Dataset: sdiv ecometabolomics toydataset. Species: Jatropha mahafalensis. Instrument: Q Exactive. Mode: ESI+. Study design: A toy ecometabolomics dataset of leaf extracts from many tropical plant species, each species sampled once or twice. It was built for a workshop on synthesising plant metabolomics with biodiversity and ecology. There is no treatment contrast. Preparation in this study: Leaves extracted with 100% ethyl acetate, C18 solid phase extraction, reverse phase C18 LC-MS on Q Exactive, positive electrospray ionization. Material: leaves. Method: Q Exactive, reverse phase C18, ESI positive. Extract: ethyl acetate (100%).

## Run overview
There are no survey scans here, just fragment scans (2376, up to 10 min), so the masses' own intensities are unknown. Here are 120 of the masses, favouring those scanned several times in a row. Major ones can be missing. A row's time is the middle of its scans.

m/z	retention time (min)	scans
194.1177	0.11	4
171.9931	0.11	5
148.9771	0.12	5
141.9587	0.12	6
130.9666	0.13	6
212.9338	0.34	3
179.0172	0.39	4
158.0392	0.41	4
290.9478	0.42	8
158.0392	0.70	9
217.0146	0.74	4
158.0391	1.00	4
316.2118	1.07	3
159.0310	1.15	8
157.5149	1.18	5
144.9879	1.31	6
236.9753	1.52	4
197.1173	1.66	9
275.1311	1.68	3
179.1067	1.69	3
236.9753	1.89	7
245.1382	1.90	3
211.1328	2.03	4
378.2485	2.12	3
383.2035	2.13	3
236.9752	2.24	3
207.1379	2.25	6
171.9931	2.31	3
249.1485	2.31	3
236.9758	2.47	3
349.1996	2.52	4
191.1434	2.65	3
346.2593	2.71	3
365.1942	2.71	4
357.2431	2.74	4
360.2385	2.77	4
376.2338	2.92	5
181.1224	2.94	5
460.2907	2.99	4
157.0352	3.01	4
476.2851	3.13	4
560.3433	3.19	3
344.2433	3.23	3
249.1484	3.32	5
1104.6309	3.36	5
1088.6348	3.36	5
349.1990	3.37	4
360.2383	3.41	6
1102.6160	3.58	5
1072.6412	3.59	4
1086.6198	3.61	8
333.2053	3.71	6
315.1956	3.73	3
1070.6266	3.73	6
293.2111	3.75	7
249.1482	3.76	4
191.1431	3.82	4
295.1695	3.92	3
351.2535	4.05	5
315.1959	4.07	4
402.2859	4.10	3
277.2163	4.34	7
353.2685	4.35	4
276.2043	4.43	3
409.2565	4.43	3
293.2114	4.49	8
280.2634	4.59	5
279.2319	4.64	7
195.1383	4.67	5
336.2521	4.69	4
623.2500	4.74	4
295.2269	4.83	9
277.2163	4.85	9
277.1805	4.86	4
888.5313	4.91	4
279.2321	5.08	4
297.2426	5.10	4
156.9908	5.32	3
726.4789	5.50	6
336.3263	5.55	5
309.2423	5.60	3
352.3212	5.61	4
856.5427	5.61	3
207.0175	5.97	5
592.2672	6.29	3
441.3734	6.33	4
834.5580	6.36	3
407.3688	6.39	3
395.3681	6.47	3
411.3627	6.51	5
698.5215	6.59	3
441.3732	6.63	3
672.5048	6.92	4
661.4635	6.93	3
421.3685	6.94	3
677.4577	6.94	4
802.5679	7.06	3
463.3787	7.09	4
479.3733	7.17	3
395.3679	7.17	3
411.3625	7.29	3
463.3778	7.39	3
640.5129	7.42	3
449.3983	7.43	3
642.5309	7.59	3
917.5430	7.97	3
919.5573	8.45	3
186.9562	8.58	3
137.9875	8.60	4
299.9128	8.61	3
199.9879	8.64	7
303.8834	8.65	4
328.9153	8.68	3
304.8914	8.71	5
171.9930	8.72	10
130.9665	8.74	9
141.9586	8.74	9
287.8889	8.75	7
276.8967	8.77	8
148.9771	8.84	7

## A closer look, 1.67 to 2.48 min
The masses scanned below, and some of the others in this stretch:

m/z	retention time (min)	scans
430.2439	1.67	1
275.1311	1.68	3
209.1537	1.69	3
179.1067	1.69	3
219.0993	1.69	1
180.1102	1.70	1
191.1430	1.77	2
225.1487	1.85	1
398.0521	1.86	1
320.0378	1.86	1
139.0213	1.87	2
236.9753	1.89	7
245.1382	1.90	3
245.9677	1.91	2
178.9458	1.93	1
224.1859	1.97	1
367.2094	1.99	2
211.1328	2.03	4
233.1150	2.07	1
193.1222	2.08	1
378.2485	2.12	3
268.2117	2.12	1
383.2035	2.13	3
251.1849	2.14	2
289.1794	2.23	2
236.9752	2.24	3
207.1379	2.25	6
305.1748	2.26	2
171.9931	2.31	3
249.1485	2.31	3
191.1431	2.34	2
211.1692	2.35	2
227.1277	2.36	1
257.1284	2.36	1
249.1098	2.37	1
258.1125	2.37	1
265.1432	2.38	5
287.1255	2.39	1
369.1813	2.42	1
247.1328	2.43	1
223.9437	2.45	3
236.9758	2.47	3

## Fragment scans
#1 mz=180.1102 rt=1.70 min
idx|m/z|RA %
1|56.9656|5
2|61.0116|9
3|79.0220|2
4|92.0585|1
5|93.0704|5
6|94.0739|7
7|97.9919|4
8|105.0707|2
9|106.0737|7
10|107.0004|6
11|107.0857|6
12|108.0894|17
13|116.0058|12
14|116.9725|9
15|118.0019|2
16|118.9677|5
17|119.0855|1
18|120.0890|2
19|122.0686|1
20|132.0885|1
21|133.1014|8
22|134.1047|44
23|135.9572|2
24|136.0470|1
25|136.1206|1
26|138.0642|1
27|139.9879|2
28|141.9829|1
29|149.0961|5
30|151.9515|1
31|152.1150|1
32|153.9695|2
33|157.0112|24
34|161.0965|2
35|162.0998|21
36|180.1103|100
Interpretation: The ion is C11H15O2+. The selected precursor is its M+1 isotope peak.

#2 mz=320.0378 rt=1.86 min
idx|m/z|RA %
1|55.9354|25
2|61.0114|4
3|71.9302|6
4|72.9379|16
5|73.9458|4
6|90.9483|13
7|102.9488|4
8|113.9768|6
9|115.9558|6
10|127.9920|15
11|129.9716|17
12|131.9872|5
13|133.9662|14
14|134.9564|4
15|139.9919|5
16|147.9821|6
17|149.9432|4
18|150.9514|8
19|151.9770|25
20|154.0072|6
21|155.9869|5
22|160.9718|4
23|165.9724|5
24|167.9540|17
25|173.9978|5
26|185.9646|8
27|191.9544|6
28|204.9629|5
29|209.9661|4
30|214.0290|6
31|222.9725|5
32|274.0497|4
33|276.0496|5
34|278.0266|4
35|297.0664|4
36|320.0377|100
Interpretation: Likely inorganic or metal-containing ion.

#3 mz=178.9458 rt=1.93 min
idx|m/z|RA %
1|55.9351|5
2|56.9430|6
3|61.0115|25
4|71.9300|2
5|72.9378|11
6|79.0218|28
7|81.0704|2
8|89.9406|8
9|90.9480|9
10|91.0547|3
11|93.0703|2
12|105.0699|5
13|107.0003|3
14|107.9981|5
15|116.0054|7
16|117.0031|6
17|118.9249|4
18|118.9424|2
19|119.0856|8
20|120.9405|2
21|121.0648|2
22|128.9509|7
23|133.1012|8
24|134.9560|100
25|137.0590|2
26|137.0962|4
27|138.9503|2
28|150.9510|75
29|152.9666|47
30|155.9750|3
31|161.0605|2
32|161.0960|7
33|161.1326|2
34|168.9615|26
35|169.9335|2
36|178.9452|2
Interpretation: Likely inorganic or metal-containing ion.

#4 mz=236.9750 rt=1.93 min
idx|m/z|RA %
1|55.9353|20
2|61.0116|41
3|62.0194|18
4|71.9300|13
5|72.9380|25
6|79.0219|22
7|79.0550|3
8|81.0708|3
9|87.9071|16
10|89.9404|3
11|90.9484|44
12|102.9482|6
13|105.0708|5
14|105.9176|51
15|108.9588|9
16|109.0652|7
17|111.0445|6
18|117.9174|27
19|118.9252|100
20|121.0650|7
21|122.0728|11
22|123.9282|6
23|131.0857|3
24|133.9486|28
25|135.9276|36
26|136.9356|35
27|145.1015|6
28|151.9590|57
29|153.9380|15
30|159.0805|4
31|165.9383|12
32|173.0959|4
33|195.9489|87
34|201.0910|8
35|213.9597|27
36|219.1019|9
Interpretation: Likely inorganic or metal-containing ion.

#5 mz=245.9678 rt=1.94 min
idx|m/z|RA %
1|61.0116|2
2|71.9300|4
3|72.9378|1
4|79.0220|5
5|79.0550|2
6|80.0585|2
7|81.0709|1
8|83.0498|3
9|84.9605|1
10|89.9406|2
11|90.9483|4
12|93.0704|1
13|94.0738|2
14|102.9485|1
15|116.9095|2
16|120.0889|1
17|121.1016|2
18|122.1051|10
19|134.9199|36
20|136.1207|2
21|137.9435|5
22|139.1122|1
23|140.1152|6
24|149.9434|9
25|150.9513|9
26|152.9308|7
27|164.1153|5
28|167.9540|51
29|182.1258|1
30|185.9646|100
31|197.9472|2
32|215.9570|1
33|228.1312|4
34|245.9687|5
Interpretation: Likely inorganic or metal-containing ion.

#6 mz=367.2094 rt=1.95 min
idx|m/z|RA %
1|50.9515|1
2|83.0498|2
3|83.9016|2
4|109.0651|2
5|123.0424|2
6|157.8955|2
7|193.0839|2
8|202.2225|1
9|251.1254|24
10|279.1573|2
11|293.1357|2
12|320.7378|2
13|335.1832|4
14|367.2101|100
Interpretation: Best ion formula, uncertain: C18H32NaO6+.
Peak assignments: m/z 367.2101 C18H32NaO6+ (precursor); m/z 335.1832 C17H28NaO5+; m/z 293.1357 C14H22NaO5+; m/z 279.1573 C14H24NaO4+; m/z 251.1254 C12H20NaO4+; m/z 193.0839 C9H14NaO3+; m/z 123.0424 C5H8NaO2+; m/z 109.0651 C7H9O+; m/z 83.0498 C5H7O+

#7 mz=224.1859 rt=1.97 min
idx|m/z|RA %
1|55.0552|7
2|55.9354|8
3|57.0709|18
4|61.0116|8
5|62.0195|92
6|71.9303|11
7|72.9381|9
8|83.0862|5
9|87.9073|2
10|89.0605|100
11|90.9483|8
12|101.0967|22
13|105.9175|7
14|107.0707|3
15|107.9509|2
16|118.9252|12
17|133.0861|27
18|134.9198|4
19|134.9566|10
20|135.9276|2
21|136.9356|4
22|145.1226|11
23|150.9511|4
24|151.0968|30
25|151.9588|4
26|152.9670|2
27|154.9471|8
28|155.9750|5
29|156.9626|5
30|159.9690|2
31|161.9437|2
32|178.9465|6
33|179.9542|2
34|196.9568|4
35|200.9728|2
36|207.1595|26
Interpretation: [M+NH4]+ of C10H22O4, probably Triethylene glycol monobutyl ether, CCCCOCCOCCOCCO.
Ranked candidates for C10H22O4 [M+NH4]+: Triethylene glycol monobutyl ether, CCCCOCCOCCOCCO: 0.87; other: 0.13
Peak assignments: m/z 207.1595 C10H23O4+; m/z 151.0968 C6H15O4+ (*OCCOCCOCCO); m/z 145.1226 C8H17O2+ (*CCOCCOCCCC); m/z 101.0967 C6H13O+ (*CCOCCCC); m/z 89.0605 C4H9O2+ (*CCOCCO); m/z 83.0862 C6H11+; m/z 57.0709 C4H9+ (*CCCC); m/z 55.0552 C4H7+

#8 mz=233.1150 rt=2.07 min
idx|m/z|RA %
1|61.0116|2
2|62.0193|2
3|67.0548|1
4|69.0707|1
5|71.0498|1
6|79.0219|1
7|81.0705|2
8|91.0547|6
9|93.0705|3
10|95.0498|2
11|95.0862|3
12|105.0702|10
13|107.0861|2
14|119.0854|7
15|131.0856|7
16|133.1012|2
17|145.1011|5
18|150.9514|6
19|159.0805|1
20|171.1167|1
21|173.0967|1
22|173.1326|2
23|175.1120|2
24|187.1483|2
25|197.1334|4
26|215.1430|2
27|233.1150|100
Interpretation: Best ion formula, uncertain: C12H18NaO3+. This scan alone may not settle the call.
Peak assignments: m/z 233.1150 C12H18NaO3+ (precursor); m/z 175.1120 C12H15O+; m/z 173.0967 C12H13O+; m/z 159.0805 C11H11O+; m/z 145.1011 C11H13+; m/z 131.0856 C10H11+; m/z 119.0854 C9H11+; m/z 107.0861 C8H11+; m/z 105.0702 C8H9+; m/z 95.0862 C7H11+; m/z 95.0498 C6H7O+; m/z 93.0705 C7H9+; m/z 91.0547 C7H7+; m/z 81.0705 C6H9+; m/z 71.0498 C4H7O+; m/z 69.0707 C5H9+; m/z 67.0548 C5H7+

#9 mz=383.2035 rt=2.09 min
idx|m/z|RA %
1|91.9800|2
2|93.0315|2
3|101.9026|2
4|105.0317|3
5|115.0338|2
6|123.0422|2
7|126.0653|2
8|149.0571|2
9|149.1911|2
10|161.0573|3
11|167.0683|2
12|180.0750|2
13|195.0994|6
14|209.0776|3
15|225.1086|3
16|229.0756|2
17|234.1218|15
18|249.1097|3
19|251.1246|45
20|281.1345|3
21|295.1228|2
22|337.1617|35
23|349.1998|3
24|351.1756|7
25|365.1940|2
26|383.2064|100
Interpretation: The ion is C18H32NaO7+. This scan alone may not settle the call.

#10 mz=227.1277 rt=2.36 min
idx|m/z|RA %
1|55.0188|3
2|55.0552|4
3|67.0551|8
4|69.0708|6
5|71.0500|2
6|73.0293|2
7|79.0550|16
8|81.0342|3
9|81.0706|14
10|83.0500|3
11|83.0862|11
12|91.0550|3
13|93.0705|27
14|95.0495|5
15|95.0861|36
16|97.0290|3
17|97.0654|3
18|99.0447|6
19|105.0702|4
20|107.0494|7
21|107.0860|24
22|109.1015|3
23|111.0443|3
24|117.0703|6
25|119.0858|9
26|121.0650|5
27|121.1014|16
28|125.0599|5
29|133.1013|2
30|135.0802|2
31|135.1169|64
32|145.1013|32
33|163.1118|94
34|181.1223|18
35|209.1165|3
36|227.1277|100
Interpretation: Likely formula C12H18O4 ([M+H]+, ion C12H19O4+).
Peak assignments: m/z 227.1277 C12H19O4+ (precursor); m/z 181.1223 C11H17O2+; m/z 163.1118 C11H15O+; m/z 145.1013 C11H13+; m/z 135.1169 C10H15+; m/z 125.0599 C7H9O2+; m/z 121.0650 C8H9O+; m/z 119.0858 C9H11+; m/z 117.0703 C9H9+; m/z 107.0860 C8H11+; m/z 107.0494 C7H7O+; m/z 105.0702 C8H9+; m/z 99.0447 C5H7O2+; m/z 95.0861 C7H11+; m/z 95.0495 C6H7O+; m/z 93.0705 C7H9+; m/z 83.0862 C6H11+; m/z 81.0706 C6H9+; m/z 79.0550 C6H7+; m/z 69.0708 C5H9+; m/z 67.0551 C5H7+; m/z 55.0552 C4H7+

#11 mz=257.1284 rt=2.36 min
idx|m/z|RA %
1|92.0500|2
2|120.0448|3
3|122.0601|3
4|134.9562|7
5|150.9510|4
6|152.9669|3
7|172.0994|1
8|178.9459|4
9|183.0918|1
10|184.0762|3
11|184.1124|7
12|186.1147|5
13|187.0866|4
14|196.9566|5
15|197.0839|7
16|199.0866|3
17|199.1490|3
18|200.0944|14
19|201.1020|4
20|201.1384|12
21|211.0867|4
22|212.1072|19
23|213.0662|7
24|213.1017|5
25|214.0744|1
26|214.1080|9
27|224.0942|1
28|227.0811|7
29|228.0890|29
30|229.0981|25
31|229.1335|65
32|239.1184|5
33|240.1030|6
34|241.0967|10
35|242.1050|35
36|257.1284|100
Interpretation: The ion is C15H17N2O2+.
Peak assignments: m/z 257.1284 C15H17N2O2+ (precursor); m/z 242.1050 C14H14N2O2+•; m/z 240.1030 C15H14NO2+; m/z 239.1184 C15H15N2O+; m/z 229.1335 C14H17N2O+; m/z 229.0981 C13H13N2O2+; m/z 228.0890 C13H12N2O2+•; m/z 227.0811 C13H11N2O2+; m/z 213.0662 C12H9N2O2+; m/z 212.1072 C14H14NO+; m/z 211.0867 C13H11N2O+; m/z 201.1384 C13H17N2+; m/z 201.1020 C12H13N2O+; m/z 200.0944 C12H12N2O+•; m/z 199.0866 C12H11N2O+; m/z 197.0839 C13H11NO+•; m/z 187.0866 C11H11N2O+; m/z 184.1124 C13H14N+; m/z 184.0762 C12H10NO+; m/z 122.0601 C7H8NO+; m/z 120.0448 C7H6NO+

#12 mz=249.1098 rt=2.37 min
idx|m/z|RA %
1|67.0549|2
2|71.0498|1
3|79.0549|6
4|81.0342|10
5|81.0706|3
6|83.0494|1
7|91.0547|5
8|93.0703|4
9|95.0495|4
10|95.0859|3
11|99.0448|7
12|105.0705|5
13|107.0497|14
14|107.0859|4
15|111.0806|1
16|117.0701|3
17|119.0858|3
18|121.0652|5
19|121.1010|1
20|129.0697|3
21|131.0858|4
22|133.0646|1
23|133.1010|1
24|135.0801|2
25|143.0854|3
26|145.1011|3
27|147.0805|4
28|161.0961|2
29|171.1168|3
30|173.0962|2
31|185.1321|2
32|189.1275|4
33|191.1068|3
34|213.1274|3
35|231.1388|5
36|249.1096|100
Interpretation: Elutes with scan 10, and the two masses fit one molecule, C12H18O4, as [M+H]+ there and [M+Na]+ here. The ion is then C12H18NaO4+.
Peak assignments: m/z 249.1096 C12H18NaO4+ (precursor); m/z 191.1068 C12H15O2+; m/z 173.0962 C12H13O+; m/z 161.0961 C11H13O+; m/z 147.0805 C10H11O+; m/z 145.1011 C11H13+; m/z 143.0854 C11H11+; m/z 135.0801 C9H11O+; m/z 133.0646 C9H9O+; m/z 131.0858 C10H11+; m/z 129.0697 C10H9+; m/z 121.0652 C8H9O+; m/z 119.0858 C9H11+; m/z 117.0701 C9H9+; m/z 111.0806 C7H11O+; m/z 107.0859 C8H11+; m/z 107.0497 C7H7O+; m/z 105.0705 C8H9+; m/z 99.0448 C5H7O2+; m/z 95.0859 C7H11+; m/z 95.0495 C6H7O+; m/z 93.0703 C7H9+; m/z 91.0547 C7H7+; m/z 83.0494 C5H7O+; m/z 81.0706 C6H9+; m/z 81.0342 C5H5O+; m/z 79.0549 C6H7+; m/z 71.0498 C4H7O+; m/z 67.0549 C5H7+

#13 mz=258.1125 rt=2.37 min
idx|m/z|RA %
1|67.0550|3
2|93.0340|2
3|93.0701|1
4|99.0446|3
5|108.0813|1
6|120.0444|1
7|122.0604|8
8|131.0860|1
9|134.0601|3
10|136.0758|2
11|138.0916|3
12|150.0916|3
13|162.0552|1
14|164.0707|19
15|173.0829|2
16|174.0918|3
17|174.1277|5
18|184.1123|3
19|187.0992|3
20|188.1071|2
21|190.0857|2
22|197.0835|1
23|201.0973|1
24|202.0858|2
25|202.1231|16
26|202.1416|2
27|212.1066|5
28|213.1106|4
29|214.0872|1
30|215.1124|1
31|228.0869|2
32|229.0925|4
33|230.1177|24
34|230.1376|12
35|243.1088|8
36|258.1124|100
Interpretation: Likely formula C15H15NO3 ([M+H]+, ion C15H16NO3+).
Peak assignments: m/z 258.1124 C15H16NO3+ (precursor); m/z 230.1177 C14H16NO2+; m/z 214.0872 C13H12NO2+; m/z 202.1231 C13H16NO+; m/z 188.1071 C12H14NO+; m/z 187.0992 C12H13NO+•; m/z 184.1123 C13H14N+; m/z 174.1277 C12H16N+; m/z 174.0918 C11H12NO+; m/z 164.0707 C9H10NO2+; m/z 162.0552 C9H8NO2+; m/z 150.0916 C9H12NO+; m/z 138.0916 C8H12NO+; m/z 136.0758 C8H10NO+; m/z 134.0601 C8H8NO+; m/z 131.0860 C10H11+; m/z 122.0604 C7H8NO+; m/z 120.0444 C7H6NO+; m/z 108.0813 C7H10N+; m/z 99.0446 C5H7O2+; m/z 93.0701 C7H9+; m/z 93.0340 C6H5O+; m/z 67.0550 C5H7+

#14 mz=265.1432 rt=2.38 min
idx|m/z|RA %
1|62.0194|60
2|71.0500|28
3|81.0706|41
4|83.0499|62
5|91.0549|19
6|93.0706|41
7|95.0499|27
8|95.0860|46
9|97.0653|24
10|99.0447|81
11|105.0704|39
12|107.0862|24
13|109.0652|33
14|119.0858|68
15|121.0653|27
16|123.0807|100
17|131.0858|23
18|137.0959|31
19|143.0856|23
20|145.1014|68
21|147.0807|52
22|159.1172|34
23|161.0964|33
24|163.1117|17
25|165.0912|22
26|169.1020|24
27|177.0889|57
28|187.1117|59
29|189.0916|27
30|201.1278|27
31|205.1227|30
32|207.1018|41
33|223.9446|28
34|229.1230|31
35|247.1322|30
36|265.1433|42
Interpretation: The ion is C15H21O4+.
Peak assignments: m/z 265.1433 C15H21O4+ (precursor); m/z 229.1230 C15H17O2+; m/z 207.1018 C12H15O3+; m/z 205.1227 C13H17O2+; m/z 201.1278 C14H17O+; m/z 189.0916 C12H13O2+; m/z 187.1117 C13H15O+; m/z 169.1020 C13H13+; m/z 165.0912 C10H13O2+; m/z 163.1117 C11H15O+; m/z 161.0964 C11H13O+; m/z 159.1172 C12H15+; m/z 147.0807 C10H11O+; m/z 145.1014 C11H13+; m/z 143.0856 C11H11+; m/z 137.0959 C9H13O+; m/z 131.0858 C10H11+; m/z 123.0807 C8H11O+; m/z 121.0653 C8H9O+; m/z 119.0858 C9H11+; m/z 109.0652 C7H9O+; m/z 107.0862 C8H11+; m/z 105.0704 C8H9+; m/z 99.0447 C5H7O2+; m/z 97.0653 C6H9O+; m/z 95.0860 C7H11+; m/z 95.0499 C6H7O+; m/z 93.0706 C7H9+; m/z 91.0549 C7H7+; m/z 83.0499 C5H7O+; m/z 81.0706 C6H9+; m/z 71.0500 C4H7O+

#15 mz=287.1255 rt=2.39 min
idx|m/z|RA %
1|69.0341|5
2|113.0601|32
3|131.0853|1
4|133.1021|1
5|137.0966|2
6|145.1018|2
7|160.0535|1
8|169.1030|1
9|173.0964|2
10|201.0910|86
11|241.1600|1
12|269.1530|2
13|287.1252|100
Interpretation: Best ion formula, uncertain: C15H20NaO4+.
Peak assignments: m/z 287.1252 C15H20NaO4+ (precursor); m/z 201.0910 C13H13O2+; m/z 113.0601 C6H9O2+; m/z 69.0341 C4H5O+

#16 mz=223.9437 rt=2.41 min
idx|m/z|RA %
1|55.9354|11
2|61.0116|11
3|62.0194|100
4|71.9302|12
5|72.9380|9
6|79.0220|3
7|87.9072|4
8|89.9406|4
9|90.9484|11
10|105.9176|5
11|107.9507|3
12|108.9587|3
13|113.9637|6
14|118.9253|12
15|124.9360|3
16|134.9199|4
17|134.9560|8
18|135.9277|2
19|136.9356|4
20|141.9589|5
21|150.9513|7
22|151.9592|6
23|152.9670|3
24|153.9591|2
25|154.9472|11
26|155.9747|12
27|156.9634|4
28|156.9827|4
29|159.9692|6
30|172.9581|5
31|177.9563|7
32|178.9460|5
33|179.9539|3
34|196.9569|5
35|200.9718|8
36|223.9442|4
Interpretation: Likely inorganic or metal-containing ion.

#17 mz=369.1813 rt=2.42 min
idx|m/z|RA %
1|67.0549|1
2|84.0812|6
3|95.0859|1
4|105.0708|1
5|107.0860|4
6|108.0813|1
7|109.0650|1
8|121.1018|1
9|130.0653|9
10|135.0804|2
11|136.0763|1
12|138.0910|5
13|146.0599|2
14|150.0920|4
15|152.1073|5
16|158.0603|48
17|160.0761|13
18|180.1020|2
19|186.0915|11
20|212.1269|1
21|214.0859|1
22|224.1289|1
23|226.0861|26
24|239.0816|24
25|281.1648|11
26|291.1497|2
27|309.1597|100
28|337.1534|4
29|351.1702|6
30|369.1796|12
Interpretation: Likely formula C21H24N2O4 ([M+H]+, ion C21H25N2O4+).
Ranked candidates for C21H24N2O4 [M+H]+: CCC1CC2CC3(C(=O)OC)C4=Nc5ccccc5C4(O)CCN(C2=O)C13: 0.41; other: 0.59
Peak assignments: m/z 369.1796 C21H25N2O4+ (precursor); m/z 351.1702 C21H23N2O3+; m/z 309.1597 C19H21N2O2+; m/z 281.1648 C18H21N2O+; m/z 239.0816 C14H11N2O2+; m/z 226.0861 C14H12NO2+; m/z 186.0915 C12H12NO+; m/z 160.0761 C10H10NO+; m/z 158.0603 C10H8NO+; m/z 152.1073 C9H14NO+; m/z 138.0910 C8H12NO+; m/z 130.0653 C9H8N+; m/z 107.0860 C8H11+; m/z 84.0812 C5H10N+

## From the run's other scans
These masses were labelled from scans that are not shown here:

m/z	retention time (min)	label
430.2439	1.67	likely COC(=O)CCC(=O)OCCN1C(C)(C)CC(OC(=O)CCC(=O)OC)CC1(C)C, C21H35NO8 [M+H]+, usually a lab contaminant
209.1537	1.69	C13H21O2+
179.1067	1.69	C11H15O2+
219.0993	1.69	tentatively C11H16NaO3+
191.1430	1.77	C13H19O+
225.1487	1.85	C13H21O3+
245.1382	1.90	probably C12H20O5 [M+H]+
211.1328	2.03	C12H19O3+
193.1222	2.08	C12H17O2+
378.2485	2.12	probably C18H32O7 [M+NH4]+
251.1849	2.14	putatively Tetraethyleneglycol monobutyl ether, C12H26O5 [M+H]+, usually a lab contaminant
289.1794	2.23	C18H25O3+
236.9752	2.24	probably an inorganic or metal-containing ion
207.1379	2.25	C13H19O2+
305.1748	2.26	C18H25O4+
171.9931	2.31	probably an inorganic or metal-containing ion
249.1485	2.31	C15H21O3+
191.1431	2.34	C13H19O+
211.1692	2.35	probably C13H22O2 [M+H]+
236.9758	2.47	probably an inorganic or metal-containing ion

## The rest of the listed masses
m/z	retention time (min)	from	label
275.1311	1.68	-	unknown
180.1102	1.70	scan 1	perhaps an isotope peak of C11H15O2+
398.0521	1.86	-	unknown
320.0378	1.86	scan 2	probably an inorganic or metal-containing ion
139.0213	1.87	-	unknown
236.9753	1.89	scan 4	probably an inorganic or metal-containing ion
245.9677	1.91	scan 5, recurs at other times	probably an inorganic or metal-containing ion (perhaps background, or a peak's tail)
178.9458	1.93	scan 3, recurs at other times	probably an inorganic or metal-containing ion (perhaps background, or a peak's tail)
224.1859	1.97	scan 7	likely Triethylene glycol monobutyl ether, C10H22O4 [M+NH4]+, usually a lab contaminant
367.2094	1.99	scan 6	tentatively C18H32NaO6+
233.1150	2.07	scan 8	tentatively C12H18NaO3+
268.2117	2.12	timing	probably [M+NH4]+ of the molecule that gives 251.1849 (putatively Tetraethyleneglycol monobutyl ether), usually a lab contaminant
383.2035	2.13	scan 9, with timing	probably [M+Na]+ of the molecule that gives 378.2485 (C18H32O7)
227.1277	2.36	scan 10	probably C12H18O4 [M+H]+
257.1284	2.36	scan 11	C15H17N2O2+
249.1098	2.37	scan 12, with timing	probably [M+Na]+ of the molecule that gives 227.1277 (C12H18O4)
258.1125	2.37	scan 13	probably C15H15NO3 [M+H]+
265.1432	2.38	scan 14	C15H21O4+
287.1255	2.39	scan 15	tentatively C15H20NaO4+
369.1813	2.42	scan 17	probably C21H24N2O4 [M+H]+
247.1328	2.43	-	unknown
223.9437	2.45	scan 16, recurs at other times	probably an inorganic or metal-containing ion (perhaps background, or a peak's tail)

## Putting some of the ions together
- At 2.12 min, 2 masses probably come from one molecule, C18H32O7: 378.2485 [M+NH4]+ and 383.2035 [M+Na]+.
- At 2.14 min, 2 masses probably come from one molecule, putatively Tetraethyleneglycol monobutyl ether (C12H26O5), usually a lab contaminant: 251.1849 [M+H]+ and 268.2117 [M+NH4]+.
- At 2.36 min, 2 masses probably come from one molecule, C12H18O4: 227.1277 [M+H]+ and 249.1098 [M+Na]+.